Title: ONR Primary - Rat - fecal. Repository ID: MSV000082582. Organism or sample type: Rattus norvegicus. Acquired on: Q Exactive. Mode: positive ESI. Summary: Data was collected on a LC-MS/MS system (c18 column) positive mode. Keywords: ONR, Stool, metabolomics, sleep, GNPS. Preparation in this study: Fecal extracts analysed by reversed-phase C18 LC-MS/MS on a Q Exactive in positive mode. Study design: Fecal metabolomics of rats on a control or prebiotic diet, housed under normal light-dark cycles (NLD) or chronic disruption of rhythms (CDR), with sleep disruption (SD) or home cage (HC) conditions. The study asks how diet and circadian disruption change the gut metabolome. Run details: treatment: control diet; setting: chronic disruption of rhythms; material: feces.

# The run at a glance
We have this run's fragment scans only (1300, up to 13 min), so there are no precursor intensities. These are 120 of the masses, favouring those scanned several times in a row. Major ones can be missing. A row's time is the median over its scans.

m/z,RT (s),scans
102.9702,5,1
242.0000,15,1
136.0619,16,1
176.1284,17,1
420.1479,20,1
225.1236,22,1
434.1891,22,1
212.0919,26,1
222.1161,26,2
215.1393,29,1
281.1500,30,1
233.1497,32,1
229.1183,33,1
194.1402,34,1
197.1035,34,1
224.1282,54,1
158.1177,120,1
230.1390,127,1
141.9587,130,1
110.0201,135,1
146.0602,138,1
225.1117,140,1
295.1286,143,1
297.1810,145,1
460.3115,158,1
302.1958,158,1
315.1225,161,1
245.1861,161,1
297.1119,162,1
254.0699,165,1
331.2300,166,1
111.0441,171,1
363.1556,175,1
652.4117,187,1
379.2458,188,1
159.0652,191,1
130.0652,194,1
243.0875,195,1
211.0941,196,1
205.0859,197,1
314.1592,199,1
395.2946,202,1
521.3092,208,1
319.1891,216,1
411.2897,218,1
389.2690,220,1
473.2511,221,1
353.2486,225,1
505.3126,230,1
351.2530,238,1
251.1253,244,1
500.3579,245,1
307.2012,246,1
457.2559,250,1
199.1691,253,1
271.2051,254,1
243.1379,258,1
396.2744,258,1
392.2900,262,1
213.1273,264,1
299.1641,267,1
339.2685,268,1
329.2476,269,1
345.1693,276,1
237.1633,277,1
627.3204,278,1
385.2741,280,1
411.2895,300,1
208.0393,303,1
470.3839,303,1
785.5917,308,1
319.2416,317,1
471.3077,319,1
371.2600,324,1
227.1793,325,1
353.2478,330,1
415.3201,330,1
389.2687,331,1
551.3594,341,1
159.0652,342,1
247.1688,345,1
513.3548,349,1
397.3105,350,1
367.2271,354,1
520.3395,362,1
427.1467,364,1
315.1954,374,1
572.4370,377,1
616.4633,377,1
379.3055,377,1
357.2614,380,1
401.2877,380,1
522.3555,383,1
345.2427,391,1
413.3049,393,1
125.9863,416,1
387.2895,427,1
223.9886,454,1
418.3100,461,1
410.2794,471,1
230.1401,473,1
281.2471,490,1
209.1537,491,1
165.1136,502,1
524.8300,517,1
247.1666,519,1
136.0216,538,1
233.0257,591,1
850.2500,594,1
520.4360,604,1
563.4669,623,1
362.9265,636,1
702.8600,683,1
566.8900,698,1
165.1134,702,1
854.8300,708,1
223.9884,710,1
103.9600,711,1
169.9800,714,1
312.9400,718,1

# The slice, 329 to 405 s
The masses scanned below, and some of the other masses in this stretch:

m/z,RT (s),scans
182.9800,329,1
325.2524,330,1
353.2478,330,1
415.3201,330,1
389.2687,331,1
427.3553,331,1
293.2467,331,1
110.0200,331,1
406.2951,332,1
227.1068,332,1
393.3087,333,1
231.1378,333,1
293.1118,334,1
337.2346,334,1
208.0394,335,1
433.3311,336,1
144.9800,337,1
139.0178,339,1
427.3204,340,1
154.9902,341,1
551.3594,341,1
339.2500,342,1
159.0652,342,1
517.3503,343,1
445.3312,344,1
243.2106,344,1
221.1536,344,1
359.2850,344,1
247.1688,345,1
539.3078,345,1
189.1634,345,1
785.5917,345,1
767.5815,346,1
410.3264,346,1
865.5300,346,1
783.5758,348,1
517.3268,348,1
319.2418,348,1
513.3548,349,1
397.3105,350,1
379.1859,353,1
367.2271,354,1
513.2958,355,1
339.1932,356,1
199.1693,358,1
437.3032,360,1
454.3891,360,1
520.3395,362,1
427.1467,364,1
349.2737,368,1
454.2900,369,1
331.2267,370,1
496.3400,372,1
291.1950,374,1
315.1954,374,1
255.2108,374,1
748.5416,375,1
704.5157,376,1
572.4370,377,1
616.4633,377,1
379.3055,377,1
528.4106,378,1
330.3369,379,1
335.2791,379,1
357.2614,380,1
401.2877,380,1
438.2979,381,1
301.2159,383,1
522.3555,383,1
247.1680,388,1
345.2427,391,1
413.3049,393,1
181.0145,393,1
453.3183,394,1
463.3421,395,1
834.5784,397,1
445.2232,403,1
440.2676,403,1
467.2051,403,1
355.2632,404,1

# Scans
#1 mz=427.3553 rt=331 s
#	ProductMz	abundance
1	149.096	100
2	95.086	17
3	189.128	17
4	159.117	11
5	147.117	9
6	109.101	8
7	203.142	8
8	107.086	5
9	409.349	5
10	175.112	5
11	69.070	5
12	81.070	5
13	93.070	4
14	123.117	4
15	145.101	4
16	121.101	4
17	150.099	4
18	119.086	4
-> Likely formula C29H46O2 ([M+H]+, ion C29H47O2+). (p = 0.83). Likely class: Prenol lipids.
Peak formulas, by exact mass: 69.070 = C5H9+; 81.070 = C6H9+; 93.070 = C7H9+; 95.086 = C7H11+; 107.086 = C8H11+; 109.101 = C8H13+; 123.117 = C9H15+; 145.101 = C11H13+; 147.117 = C11H15+; 149.096 = C10H13O+; 159.117 = C12H15+; 175.112 = C12H15O+; 189.128 = C13H17O+; 203.142 = C14H19O+
Candidates for C29H46O2 [M+H]+, with the chance of each: CC(C)=CCCC(C)=CCCC(C)CCCC1(C)CCc2c(C)c(O)c(C)c(C)c2O1 (14%); CC(=CCCC1(C)CCc2c(C)cc(C)c(C)c2O1)CCC=C(C)CCCC(C)CO (in silico) (9%); not listed (77%)

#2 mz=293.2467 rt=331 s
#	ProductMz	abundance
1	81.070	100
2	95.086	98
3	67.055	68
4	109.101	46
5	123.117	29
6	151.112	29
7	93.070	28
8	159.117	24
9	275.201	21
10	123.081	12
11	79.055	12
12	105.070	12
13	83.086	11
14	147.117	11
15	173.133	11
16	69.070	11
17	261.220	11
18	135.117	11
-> Tentatively the lipid FA 18:3 methyl ester (C19H32O2, [M+H]+). (p = 0.57).
Peak formulas, by exact mass: 67.055 = C5H7+; 69.070 = C5H9+; 79.055 = C6H7+; 81.070 = C6H9+; 83.086 = C6H11+; 93.070 = C7H9+; 95.086 = C7H11+; 105.070 = C8H9+; 109.101 = C8H13+; 123.081 = C8H11O+; 123.117 = C9H15+; 135.117 = C10H15+; 147.117 = C11H15+; 151.112 = C10H15O+; 159.117 = C12H15+

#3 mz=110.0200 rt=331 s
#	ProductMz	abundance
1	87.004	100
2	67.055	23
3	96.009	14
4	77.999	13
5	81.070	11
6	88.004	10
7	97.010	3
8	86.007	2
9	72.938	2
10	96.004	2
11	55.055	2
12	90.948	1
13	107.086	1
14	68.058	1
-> No annotation.

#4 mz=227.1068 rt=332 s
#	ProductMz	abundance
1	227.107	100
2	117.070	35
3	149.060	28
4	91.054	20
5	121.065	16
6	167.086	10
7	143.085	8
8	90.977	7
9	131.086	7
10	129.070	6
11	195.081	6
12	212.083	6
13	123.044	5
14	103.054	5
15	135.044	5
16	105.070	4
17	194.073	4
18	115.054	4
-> [M+H]+ of C15H14O2; best candidate, uncertain: Pinosylvin methyl ether, COc1cc(O)cc(C=Cc2ccccc2)c1. (p = 0.65). Likely class: Stilbenes.
Peak formulas, by exact mass: 91.054 = C7H7+; 103.054 = C8H7+; 105.070 = C8H9+; 115.054 = C9H7+; 117.070 = C9H9+; 121.065 = C8H9O+; 123.044 = C7H7O2+; 129.070 = C10H9+ (loss of C5H6O2); 131.086 = C10H11+ (loss of C5H4O2); 135.044 = C8H7O2+ (loss of C7H8); 143.085 = C11H11+ (loss of C4H4O2); 149.060 = C9H9O2+ (loss of C6H6); 167.086 = C13H11+ (loss of C2H4O2); 194.073 = C14H10O+•; 195.081 = C14H11O+ (loss of CH4O); 212.083 = C14H12O2+•; 227.107 = precursor
Candidates for C15H14O2 [M+H]+, with the chance of each: Pinosylvin methyl ether, COc1cc(O)cc(C=Cc2ccccc2)c1 (65%); C=C1C(OC)=CC(=O)C1C=Cc1ccccc1 (4%); 5-methoxy-2-[(E)-2-phenylethenyl]phenol, COc1ccc(C=Cc2ccccc2)c(O)c1 (3%); not listed (28%)

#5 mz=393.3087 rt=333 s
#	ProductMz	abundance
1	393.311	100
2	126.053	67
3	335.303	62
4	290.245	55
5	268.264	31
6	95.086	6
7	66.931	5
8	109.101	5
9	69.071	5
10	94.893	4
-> Likely Myristamidopropyl betaine, CCCCCCCCCCCCCC(=O)NCCC[N+](C)(C)CC(=O)[O-] or a close isomer (C21H42N2O3, [M+Na]+). (p = 0.74).
Peak formulas, by exact mass: 69.071 = C5H9+; 95.086 = C7H11+; 109.101 = C8H13+; 126.053 = C4H9NNaO2+; 268.264 = C17H34NO+; 290.245 = C17H33NNaO+; 335.303 = C19H40N2NaO+ (loss of C2H2O2); 393.311 = precursor

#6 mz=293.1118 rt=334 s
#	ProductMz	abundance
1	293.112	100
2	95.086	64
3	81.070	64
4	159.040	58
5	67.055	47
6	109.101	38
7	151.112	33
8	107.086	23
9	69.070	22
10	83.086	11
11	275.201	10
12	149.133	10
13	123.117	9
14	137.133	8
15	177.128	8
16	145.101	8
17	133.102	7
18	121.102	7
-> Low-mass fragments fit 151.112 C10H15O+, 133.102 C10H13+, 123.117 C9H15+, 121.102 C9H13+, 109.101 C8H13+, 107.086 C8H11+, 95.086 C7H11+, 83.086 C6H11+, 81.070 C6H9+, 69.070 C5H9+, 67.055 C5H7+. Ranked ion formulas (unconfirmed): C14H17N2O5+ 0.14.

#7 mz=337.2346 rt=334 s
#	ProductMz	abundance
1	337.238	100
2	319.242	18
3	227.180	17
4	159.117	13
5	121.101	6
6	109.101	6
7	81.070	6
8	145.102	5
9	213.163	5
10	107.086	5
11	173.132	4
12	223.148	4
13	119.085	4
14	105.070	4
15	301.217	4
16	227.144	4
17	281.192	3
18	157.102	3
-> Tentative composition C20H33O4+. (p = 0.78).
Peak formulas, by exact mass: 81.070 = C6H9+; 105.070 = C8H9+; 107.086 = C8H11+; 109.101 = C8H13+; 119.085 = C9H11+; 121.101 = C9H13+; 145.102 = C11H13+; 157.102 = C12H13+; 159.117 = C12H15+; 173.132 = C13H17+; 223.148 = C17H19+; 227.180 = C17H23+; 301.217 = C20H29O2+ (loss of 2 H2O); 337.238 = precursor

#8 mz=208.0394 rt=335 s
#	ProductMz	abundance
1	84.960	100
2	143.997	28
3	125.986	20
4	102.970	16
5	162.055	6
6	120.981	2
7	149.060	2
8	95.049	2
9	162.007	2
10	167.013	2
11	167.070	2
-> Likely inorganic or metal-containing ion. (p = 0.80)

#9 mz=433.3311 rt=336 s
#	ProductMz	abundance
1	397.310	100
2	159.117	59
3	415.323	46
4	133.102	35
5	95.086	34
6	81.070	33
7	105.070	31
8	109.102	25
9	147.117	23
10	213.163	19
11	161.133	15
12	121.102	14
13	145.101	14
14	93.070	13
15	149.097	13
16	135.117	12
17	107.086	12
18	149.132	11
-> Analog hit: cholic acid | CC(CCC(=O)O)C1CCC2C3C(O)CC4CC(O)CCC4(C)C3CC(O)C12C | [M+H-H2O]+ | delta +42.0470 | +C3H6. 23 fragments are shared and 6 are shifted. Ion formula C27H45O4+. Treat the relationship as a lead only.
Peak formulas, by exact mass: 81.070 = C6H9+; 93.070 = C7H9+; 95.086 = C7H11+; 105.070 = C8H9+; 107.086 = C8H11+; 109.102 = C8H13+; 121.102 = C9H13+; 133.102 = C10H13+; 135.117 = C10H15+; 145.101 = C11H13+; 147.117 = C11H15+; 149.132 = C11H17+; 159.117 = C12H15+; 161.133 = C12H17+; 213.163 = C16H21+; 397.310 = C27H41O2+ (loss of 2 H2O); 415.323 = C27H43O3+ (loss of H2O)

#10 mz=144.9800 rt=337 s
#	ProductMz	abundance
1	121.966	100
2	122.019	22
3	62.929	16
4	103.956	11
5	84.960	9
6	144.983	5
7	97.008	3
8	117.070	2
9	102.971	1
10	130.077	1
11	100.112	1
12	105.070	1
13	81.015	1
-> Likely inorganic or metal-containing ion. (p = 0.80)

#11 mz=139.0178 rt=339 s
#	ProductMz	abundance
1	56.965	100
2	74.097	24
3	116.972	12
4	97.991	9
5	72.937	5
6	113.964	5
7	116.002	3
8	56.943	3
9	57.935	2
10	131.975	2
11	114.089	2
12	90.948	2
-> Likely inorganic or metal-containing ion. (p = 0.80)

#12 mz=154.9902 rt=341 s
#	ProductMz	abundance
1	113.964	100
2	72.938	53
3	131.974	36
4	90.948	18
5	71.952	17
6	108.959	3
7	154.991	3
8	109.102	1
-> Likely inorganic or metal-containing ion. (p = 0.80)

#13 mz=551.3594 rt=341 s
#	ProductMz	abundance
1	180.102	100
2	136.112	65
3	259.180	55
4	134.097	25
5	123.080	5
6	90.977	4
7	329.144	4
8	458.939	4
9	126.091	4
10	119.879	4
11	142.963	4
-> Low-mass fragments fit 136.112 C9H14N+, 134.097 C9H12N+. Ranked ion formulas (unconfirmed): C32H47N4O4+ 0.19.

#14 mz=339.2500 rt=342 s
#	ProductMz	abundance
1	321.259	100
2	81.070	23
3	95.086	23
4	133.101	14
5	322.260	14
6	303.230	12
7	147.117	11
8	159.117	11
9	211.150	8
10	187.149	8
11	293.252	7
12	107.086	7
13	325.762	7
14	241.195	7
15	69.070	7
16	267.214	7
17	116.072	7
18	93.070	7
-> Precursor loses 2 H2O to 303.230. Low-mass fragments fit 133.101 C10H13+, 107.086 C8H11+, 95.086 C7H11+, 93.070 C7H9+, 81.070 C6H9+, 69.070 C5H9+.

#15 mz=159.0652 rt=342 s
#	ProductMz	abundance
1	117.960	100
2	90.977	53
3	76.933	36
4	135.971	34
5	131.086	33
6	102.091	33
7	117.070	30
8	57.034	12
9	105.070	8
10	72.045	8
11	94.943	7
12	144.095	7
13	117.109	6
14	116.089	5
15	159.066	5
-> Likely inorganic or metal-containing ion. A better scan would help confirm this. (p = 0.78)

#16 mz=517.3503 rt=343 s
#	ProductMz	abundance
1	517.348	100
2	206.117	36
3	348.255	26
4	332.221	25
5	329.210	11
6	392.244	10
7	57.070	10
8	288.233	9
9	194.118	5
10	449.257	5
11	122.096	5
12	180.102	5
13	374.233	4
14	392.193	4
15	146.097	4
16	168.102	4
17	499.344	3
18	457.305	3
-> Ion formula C29H50NaO6+; adduct and structure open. A better scan would help confirm this.

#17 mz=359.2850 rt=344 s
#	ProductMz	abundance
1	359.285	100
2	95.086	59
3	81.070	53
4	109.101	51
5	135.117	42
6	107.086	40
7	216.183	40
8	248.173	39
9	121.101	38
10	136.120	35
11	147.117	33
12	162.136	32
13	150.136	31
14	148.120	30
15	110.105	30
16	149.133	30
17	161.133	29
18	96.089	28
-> Low-mass fragments fit 149.133 C11H17+, 147.117 C11H15+, 135.117 C10H15+, 121.101 C9H13+, 109.101 C8H13+, 107.086 C8H11+, 95.086 C7H11+, 81.070 C6H9+.

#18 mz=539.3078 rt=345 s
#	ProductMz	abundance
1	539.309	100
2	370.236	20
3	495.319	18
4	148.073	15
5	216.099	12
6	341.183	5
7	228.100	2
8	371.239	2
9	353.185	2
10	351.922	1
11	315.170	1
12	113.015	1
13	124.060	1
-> Likely formula C29H44N2O6 ([M+Na]+, ion C29H44N2NaO6+). (p = 0.78).
Peak formulas, by exact mass: 124.060 = C3H10NO4+; 148.073 = C7H11NNaO+; 216.099 = C11H15NNaO2+; 228.100 = C12H15NNaO2+; 315.170 = C18H23N2O3+; 341.183 = C18H26N2NaO3+; 370.236 = C21H33NNaO3+; 495.319 = C28H44N2NaO4+ (loss of CO2); 539.309 = precursor

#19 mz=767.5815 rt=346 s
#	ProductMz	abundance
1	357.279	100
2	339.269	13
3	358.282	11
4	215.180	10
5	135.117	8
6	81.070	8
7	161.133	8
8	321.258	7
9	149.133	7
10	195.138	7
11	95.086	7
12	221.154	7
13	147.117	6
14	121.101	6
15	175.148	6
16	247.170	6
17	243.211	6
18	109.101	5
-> [M+H]+ of C48H78O7; a weak lead is CC(CCC(=O)OC1CCC2(C)C(CCC3C2CC(O)C2(C)C(C(C)CCC(=O)O)CCC32)C1)C1CCC2C3CCC4CC(O)CCC4(C)C3CC(O)C12C or something close to it. (p = 0.51).
Peak formulas, by exact mass: 81.070 = C6H9+; 95.086 = C7H11+; 109.101 = C8H13+; 121.101 = C9H13+; 135.117 = C10H15+; 147.117 = C11H15+; 149.133 = C11H17+; 161.133 = C12H17+; 175.148 = C13H19+; 195.138 = C12H19O2+; 215.180 = C16H23+; 221.154 = C14H21O2+; 243.211 = C18H27+; 247.170 = C16H23O2+; 321.258 = C24H33+; 339.269 = C24H35O+; 357.279 = C24H37O2+

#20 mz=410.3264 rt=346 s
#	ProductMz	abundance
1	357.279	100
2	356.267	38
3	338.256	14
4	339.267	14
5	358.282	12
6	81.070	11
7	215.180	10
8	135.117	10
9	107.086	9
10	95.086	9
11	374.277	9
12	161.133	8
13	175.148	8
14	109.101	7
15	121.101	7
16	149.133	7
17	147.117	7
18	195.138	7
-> Likely Deoxycholic acid, CC(CCC(=O)O)C1CCC2C3CCC4CC(O)CCC4(C)C3CC(O)C12C or a close isomer (C24H40O4, [M+NH4]+). (p = 0.83). Likely class: Steroids and steroid derivatives.
Peak formulas, by exact mass: 81.070 = C6H9+; 95.086 = C7H11+; 107.086 = C8H11+; 109.101 = C8H13+; 121.101 = C9H13+; 135.117 = C10H15+; 147.117 = C11H15+; 149.133 = C11H17+; 161.133 = C12H17+; 175.148 = C13H19+; 195.138 = C12H19O2+; 215.180 = C16H23+; 357.279 = C24H37O2+ (loss of 2 H2O + NH3)
Candidates for C24H40O4 [M+NH4]+, with the chance of each: Deoxycholic acid, CC(CCC(=O)O)C1CCC2C3CCC4CC(O)CCC4(C)C3CC(O)C12C (35%); Hyodeoxycholic acid, CC(CCC(=O)O)C1CCC2C3CC(O)C4CC(O)CCC4(C)C3CCC12C (8%); ChenoDeoxyCholic acid, CC(CCC(=O)O)C1CCC2C3C(O)CC4CC(O)CCC4(C)C3CCC12C (8%); CC(CCC(=O)O)C1CCC2C3CCC4CC(O)CCC4(C)C3C(O)CC12C (4%); 11beta,12beta-Dihydroxy-5beta-cholan-24-oic Acid, CC(CCC(=O)O)C1CCC2C3CCC4CCCCC4(C)C3C(O)C(O)C12C (4%); not listed (41%)

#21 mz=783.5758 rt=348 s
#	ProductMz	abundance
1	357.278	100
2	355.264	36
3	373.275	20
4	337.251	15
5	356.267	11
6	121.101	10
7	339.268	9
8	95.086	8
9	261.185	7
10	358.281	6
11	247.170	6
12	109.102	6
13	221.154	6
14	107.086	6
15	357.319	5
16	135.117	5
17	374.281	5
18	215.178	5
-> [M+H]+ of C48H78O8; a weak lead is CC(CCC(=O)O)C1CCC2C3C(O)CC4CC(OC(=O)CCC(C)C5CCC6C7C(O)CC8CC(O)CCC8(C)C7CC(O)C56C)CCC4(C)C3CCC12C or something close to it. (p = 0.51).
Peak formulas, by exact mass: 95.086 = C7H11+; 107.086 = C8H11+; 109.102 = C8H13+; 121.101 = C9H13+; 135.117 = C10H15+; 221.154 = C14H21O2+; 247.170 = C16H23O2+; 261.185 = C17H25O2+; 339.268 = C24H35O+; 355.264 = C24H35O2+; 357.278 = C24H37O2+; 373.275 = C24H37O3+
Candidates for C48H78O8 [M+H]+, with the chance of each: CC(CCC(=O)O)C1CCC2C3C(O)CC4CC(OC(=O)CCC(C)C5CCC6C7C(O)CC8CC(O)CCC8(C)C7CC(O)C56C)CCC4(C)C3CCC12C (38%); CC(CCC(=O)OC1CCC2(C)C(C1)CC(O)C1C2CC(O)C2(C)C(C(C)CCC(=O)O)CCC12)C1CCC2C3CCC4CC(O)CCC4(C)C3CC(O)C12C (10%); CC(CCC(=O)OC1CCC2(C)C(C1)CC(O)C1C2CC(O)C2(C)C(C(C)CCC(=O)O)CCC12)C1CCC2C3C(O)CC4CC(O)CCC4(C)C3CCC12C (7%); not listed (45%)

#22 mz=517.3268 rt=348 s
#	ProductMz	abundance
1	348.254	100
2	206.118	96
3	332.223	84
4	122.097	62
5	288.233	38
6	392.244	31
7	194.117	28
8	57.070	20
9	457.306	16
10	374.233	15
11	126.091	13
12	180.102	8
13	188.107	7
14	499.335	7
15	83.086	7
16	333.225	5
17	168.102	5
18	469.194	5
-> Elutes with scan 18, and together they fit one molecule, C29H44N2O6, as [M+Na]+ there and [M+H]+ here. So this ion is probably C29H45N2O6+.
Peak formulas, by exact mass: 57.070 = C4H9+; 83.086 = C6H11+; 122.097 = C8H12N+; 126.091 = C7H12NO+; 168.102 = C9H14NO2+; 180.102 = C10H14NO2+; 188.107 = C12H14NO+; 194.117 = C11H16NO2+; 206.118 = C12H16NO2+; 288.233 = C19H30NO+; 332.223 = C20H30NO3+; 348.254 = C21H34NO3+; 374.233 = C22H32NO4+; 392.244 = C22H34NO5+; 457.306 = C27H41N2O4+ (loss of C2H4O2)

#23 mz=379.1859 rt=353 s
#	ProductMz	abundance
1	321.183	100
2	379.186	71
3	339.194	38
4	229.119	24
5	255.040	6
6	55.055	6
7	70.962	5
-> Low-mass fragments fit 55.055 C4H7+. Ranked ion formulas (unconfirmed): C15H33NaO7P+ 0.24.

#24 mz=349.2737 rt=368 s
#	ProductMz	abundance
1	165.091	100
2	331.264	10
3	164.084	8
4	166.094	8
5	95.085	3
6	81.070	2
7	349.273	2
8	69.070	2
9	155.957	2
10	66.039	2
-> Ion formula C22H37O3+; adduct and structure open. (p = 0.97).
Peak formulas, by exact mass: 165.091 = C10H13O2+; 331.264 = C22H35O2+ (loss of H2O); 349.273 = precursor

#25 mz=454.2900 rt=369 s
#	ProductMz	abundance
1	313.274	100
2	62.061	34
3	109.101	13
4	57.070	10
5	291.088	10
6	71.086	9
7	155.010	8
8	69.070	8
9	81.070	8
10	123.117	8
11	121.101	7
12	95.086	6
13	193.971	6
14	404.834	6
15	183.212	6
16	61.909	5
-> Level 3: LPE 16:0 | C21H44NO7P | [M+H]+.
Peak formulas, by exact mass: 57.070 = C4H9+; 62.061 = C2H8NO+; 69.070 = C5H9+; 71.086 = C5H11+; 81.070 = C6H9+; 95.086 = C7H11+; 109.101 = C8H13+; 121.101 = C9H13+; 123.117 = C9H15+; 155.010 = C3H8O5P+; 183.212 = C13H27+; 313.274 = C19H37O3+

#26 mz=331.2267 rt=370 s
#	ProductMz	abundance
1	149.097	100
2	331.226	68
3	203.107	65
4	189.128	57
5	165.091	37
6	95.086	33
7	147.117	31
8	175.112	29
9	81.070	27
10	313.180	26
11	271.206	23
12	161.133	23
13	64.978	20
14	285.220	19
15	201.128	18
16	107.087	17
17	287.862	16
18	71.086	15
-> Ion formula C21H31O3+; adduct and structure open. (p = 1.00).
Peak formulas, by exact mass: 71.086 = C5H11+; 81.070 = C6H9+; 95.086 = C7H11+; 107.087 = C8H11+; 147.117 = C11H15+; 149.097 = C10H13O+; 161.133 = C12H17+; 165.091 = C10H13O2+; 175.112 = C12H15O+; 189.128 = C13H17O+; 201.128 = C14H17O+; 203.107 = C13H15O2+; 271.206 = C19H27O+ (loss of C2H4O2); 285.220 = C20H29O+ (loss of CH2O2); 331.226 = precursor

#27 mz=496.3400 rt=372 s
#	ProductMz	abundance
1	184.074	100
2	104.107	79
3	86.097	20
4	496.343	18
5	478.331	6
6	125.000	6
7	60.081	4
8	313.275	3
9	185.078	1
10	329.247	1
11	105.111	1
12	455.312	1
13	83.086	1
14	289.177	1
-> LPC 16:0, C24H50NO7P, [M+H]+; lysophosphatidylcholine by its class-specific fragments.
Peak formulas, by exact mass: 86.097 = C5H12N+; 104.107 = C5H14NO+; 125.000 = C2H6O4P+; 184.074 = C5H15NO4P+; 478.331 = C24H49NO6P+ (loss of H2O); 496.343 = precursor

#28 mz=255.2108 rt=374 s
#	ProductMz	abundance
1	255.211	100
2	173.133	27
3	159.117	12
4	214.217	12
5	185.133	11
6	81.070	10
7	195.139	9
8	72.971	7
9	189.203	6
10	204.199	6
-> Tentative composition C19H27+. (p = 0.74).
Peak formulas, by exact mass: 81.070 = C6H9+; 159.117 = C12H15+ (loss of C7H12); 173.133 = C13H17+ (loss of C6H10); 185.133 = C14H17+ (loss of C5H10); 255.211 = precursor

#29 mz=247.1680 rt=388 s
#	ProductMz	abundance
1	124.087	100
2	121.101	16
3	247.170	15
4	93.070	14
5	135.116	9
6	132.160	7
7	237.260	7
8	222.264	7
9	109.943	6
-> Ion formula C12H19N6+; adduct and structure open. (p = 0.98).
Peak formulas, by exact mass: 93.070 = C7H9+; 124.087 = C6H10N3+

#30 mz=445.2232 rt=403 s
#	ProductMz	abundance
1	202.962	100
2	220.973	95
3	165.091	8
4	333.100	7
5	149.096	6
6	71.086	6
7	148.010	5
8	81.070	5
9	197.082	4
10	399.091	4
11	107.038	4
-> [M+Na]+ of C20H38O7S, probably Docusate, CCCCC(CC)COC(=O)CC(C(=O)OCC(CC)CCCC)S(=O)(=O)O. (p = 0.89).
Peak formulas, by exact mass: 71.086 = C5H11+; 81.070 = C6H9+; 149.096 = C10H13O+; 165.091 = C10H13O2+; 197.082 = C10H13O4+; 202.962 = C4H4NaO6S+; 220.973 = C4H6NaO7S+
Candidates for C20H38O7S [M+Na]+, with the chance of each: Docusate, CCCCC(CC)COC(=O)CC(C(=O)OCC(CC)CCCC)S(=O)(=O)O (89%); not listed (11%)

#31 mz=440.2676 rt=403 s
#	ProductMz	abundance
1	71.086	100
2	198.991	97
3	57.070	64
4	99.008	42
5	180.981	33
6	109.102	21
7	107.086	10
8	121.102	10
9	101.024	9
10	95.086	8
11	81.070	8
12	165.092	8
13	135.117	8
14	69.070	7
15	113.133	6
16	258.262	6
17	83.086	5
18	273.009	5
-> Elutes with scan 30, and the two masses fit one molecule, C20H38O7S, as [M+Na]+ there and [M+NH4]+ here. [M+NH4]+ of C20H38O7S. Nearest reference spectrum Docusate, CCCCC(CC)COC(=O)CC(C(=O)OCC(CC)CCCC)S(=O)(=O)O; the fit is partial, so an isomer is as likely.
Peak formulas, by exact mass: 57.070 = C4H9+; 71.086 = C5H11+; 99.008 = C4H3O3+; 101.024 = C4H5O3+; 180.981 = C4H5O6S+; 198.991 = C4H7O7S+

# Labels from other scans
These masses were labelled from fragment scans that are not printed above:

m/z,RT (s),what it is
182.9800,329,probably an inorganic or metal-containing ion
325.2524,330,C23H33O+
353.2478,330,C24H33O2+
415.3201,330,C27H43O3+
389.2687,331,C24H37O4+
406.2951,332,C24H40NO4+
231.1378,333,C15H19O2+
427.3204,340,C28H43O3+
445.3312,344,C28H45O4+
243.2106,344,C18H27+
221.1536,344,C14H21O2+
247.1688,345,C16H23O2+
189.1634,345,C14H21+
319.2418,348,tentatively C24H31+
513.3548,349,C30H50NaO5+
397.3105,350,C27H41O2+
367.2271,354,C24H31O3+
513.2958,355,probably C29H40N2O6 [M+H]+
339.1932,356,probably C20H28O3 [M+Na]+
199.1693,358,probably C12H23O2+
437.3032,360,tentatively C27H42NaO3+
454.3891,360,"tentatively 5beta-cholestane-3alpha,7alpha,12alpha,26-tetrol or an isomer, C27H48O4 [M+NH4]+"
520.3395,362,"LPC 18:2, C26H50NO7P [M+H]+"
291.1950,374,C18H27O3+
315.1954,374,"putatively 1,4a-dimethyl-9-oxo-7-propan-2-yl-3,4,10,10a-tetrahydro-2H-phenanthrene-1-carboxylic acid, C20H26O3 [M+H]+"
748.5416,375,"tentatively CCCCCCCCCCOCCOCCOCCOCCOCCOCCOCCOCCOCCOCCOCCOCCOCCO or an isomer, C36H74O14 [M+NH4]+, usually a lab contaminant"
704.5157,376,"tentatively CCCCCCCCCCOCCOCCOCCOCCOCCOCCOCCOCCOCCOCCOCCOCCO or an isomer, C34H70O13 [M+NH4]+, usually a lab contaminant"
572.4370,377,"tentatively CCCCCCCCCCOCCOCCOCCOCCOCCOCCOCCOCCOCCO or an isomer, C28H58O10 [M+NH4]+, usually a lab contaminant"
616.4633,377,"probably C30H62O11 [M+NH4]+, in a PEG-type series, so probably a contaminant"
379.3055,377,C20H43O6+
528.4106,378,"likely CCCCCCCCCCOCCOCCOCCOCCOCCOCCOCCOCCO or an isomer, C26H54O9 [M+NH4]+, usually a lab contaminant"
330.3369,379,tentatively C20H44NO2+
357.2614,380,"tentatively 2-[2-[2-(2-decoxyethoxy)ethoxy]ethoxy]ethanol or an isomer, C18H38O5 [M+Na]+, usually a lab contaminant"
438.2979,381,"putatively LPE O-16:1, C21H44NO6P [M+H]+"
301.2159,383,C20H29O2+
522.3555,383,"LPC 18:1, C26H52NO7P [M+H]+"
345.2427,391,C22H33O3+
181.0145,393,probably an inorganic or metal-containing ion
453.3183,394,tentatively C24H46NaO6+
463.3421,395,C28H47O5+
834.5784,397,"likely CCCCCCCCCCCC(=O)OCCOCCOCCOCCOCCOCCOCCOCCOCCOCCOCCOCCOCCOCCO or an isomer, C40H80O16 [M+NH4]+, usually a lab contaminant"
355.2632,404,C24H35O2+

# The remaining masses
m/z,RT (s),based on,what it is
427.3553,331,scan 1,probably C29H46O2 [M+H]+
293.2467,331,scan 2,"tentatively FA 18:3 methyl ester, C19H32O2 [M+H]+"
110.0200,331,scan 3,unassigned
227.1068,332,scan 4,"tentatively Pinosylvin methyl ether, C15H14O2 [M+H]+"
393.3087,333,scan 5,"likely Myristamidopropyl betaine or an isomer, C21H42N2O3 [M+Na]+, usually a lab contaminant"
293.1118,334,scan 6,unassigned
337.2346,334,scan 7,tentatively C20H33O4+
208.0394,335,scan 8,probably an inorganic or metal-containing ion
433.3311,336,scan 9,C27H45O4+
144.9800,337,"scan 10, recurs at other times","probably an inorganic or metal-containing ion (perhaps background, or a peak's tail)"
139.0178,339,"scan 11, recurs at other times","probably an inorganic or metal-containing ion (perhaps background, or a peak's tail)"
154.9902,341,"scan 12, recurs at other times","probably an inorganic or metal-containing ion (perhaps background, or a peak's tail)"
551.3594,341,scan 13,unassigned
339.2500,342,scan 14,unassigned
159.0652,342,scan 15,probably an inorganic or metal-containing ion
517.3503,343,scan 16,probably C29H50NaO6+
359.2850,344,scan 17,unassigned
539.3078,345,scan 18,probably C29H44N2O6 [M+Na]+
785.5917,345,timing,probably [2M+H]+ of the molecule that gives 410.3264 (likely Deoxycholic acid or an isomer)
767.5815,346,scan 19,"tentatively CC(CCC(=O)OC1CCC2(C)C(CCC3C2CC(O)C2(C)C(C(C)CCC(=O)O)CCC32)C1)C1CCC2C3CCC4CC(O)CCC4(C)C3CC(O)C12C or an isomer, C48H78O7 [M+H]+"
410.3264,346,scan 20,"likely Deoxycholic acid or an isomer, C24H40O4 [M+NH4]+"
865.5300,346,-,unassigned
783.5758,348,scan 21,"tentatively CC(CCC(=O)O)C1CCC2C3C(O)CC4CC(OC(=O)CCC(C)C5CCC6C7C(O)CC8CC(O)CCC8(C)C7CC(O)C56C)CCC4(C)C3CCC12C or an isomer, C48H78O8 [M+H]+"
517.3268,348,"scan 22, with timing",probably [M+H]+ of the molecule that gives 539.3078 (C29H44N2O6)
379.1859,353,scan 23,unassigned
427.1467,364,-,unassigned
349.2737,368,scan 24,C22H37O3+
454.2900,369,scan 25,"LPE 16:0, C21H44NO7P [M+H]+"
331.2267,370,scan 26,C21H31O3+
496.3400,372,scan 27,"LPC 16:0, C24H50NO7P [M+H]+"
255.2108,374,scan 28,tentatively C19H27+
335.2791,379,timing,"probably [M+H]+ of the molecule that gives 357.2614 (C18H38O5), usually a lab contaminant"
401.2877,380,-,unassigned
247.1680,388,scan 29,C12H19N6+
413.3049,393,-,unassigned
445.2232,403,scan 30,"likely Docusate, C20H38O7S [M+Na]+, usually a lab contaminant"
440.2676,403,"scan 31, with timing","probably [M+NH4]+ of the molecule that gives 445.2232 (likely Docusate), usually a lab contaminant"
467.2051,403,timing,"probably [M+2Na-H]+ of the molecule that gives 445.2232 (likely Docusate), usually a lab contaminant"

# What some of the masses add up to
- At 345 s, 2 masses probably come from one molecule, C29H44N2O6: 539.3078 [M+Na]+ and 517.3268 [M+H]+.
- At 346 s, 2 masses probably come from one molecule, likely Deoxycholic acid or an isomer (C24H40O4): 410.3264 [M+NH4]+ and 785.5917 [2M+H]+.
- At 380 s, 2 masses probably come from one molecule, tentatively 2-[2-[2-(2-decoxyethoxy)ethoxy]ethoxy]ethanol or an isomer (C18H38O5), usually a lab contaminant: 357.2614 [M+Na]+ and 335.2791 [M+H]+.
- At 403 s, 3 masses probably come from one molecule, likely Docusate (C20H38O7S), usually a lab contaminant: 445.2232 [M+Na]+, 440.2676 [M+NH4]+ and 467.2051 [M+2Na-H]+.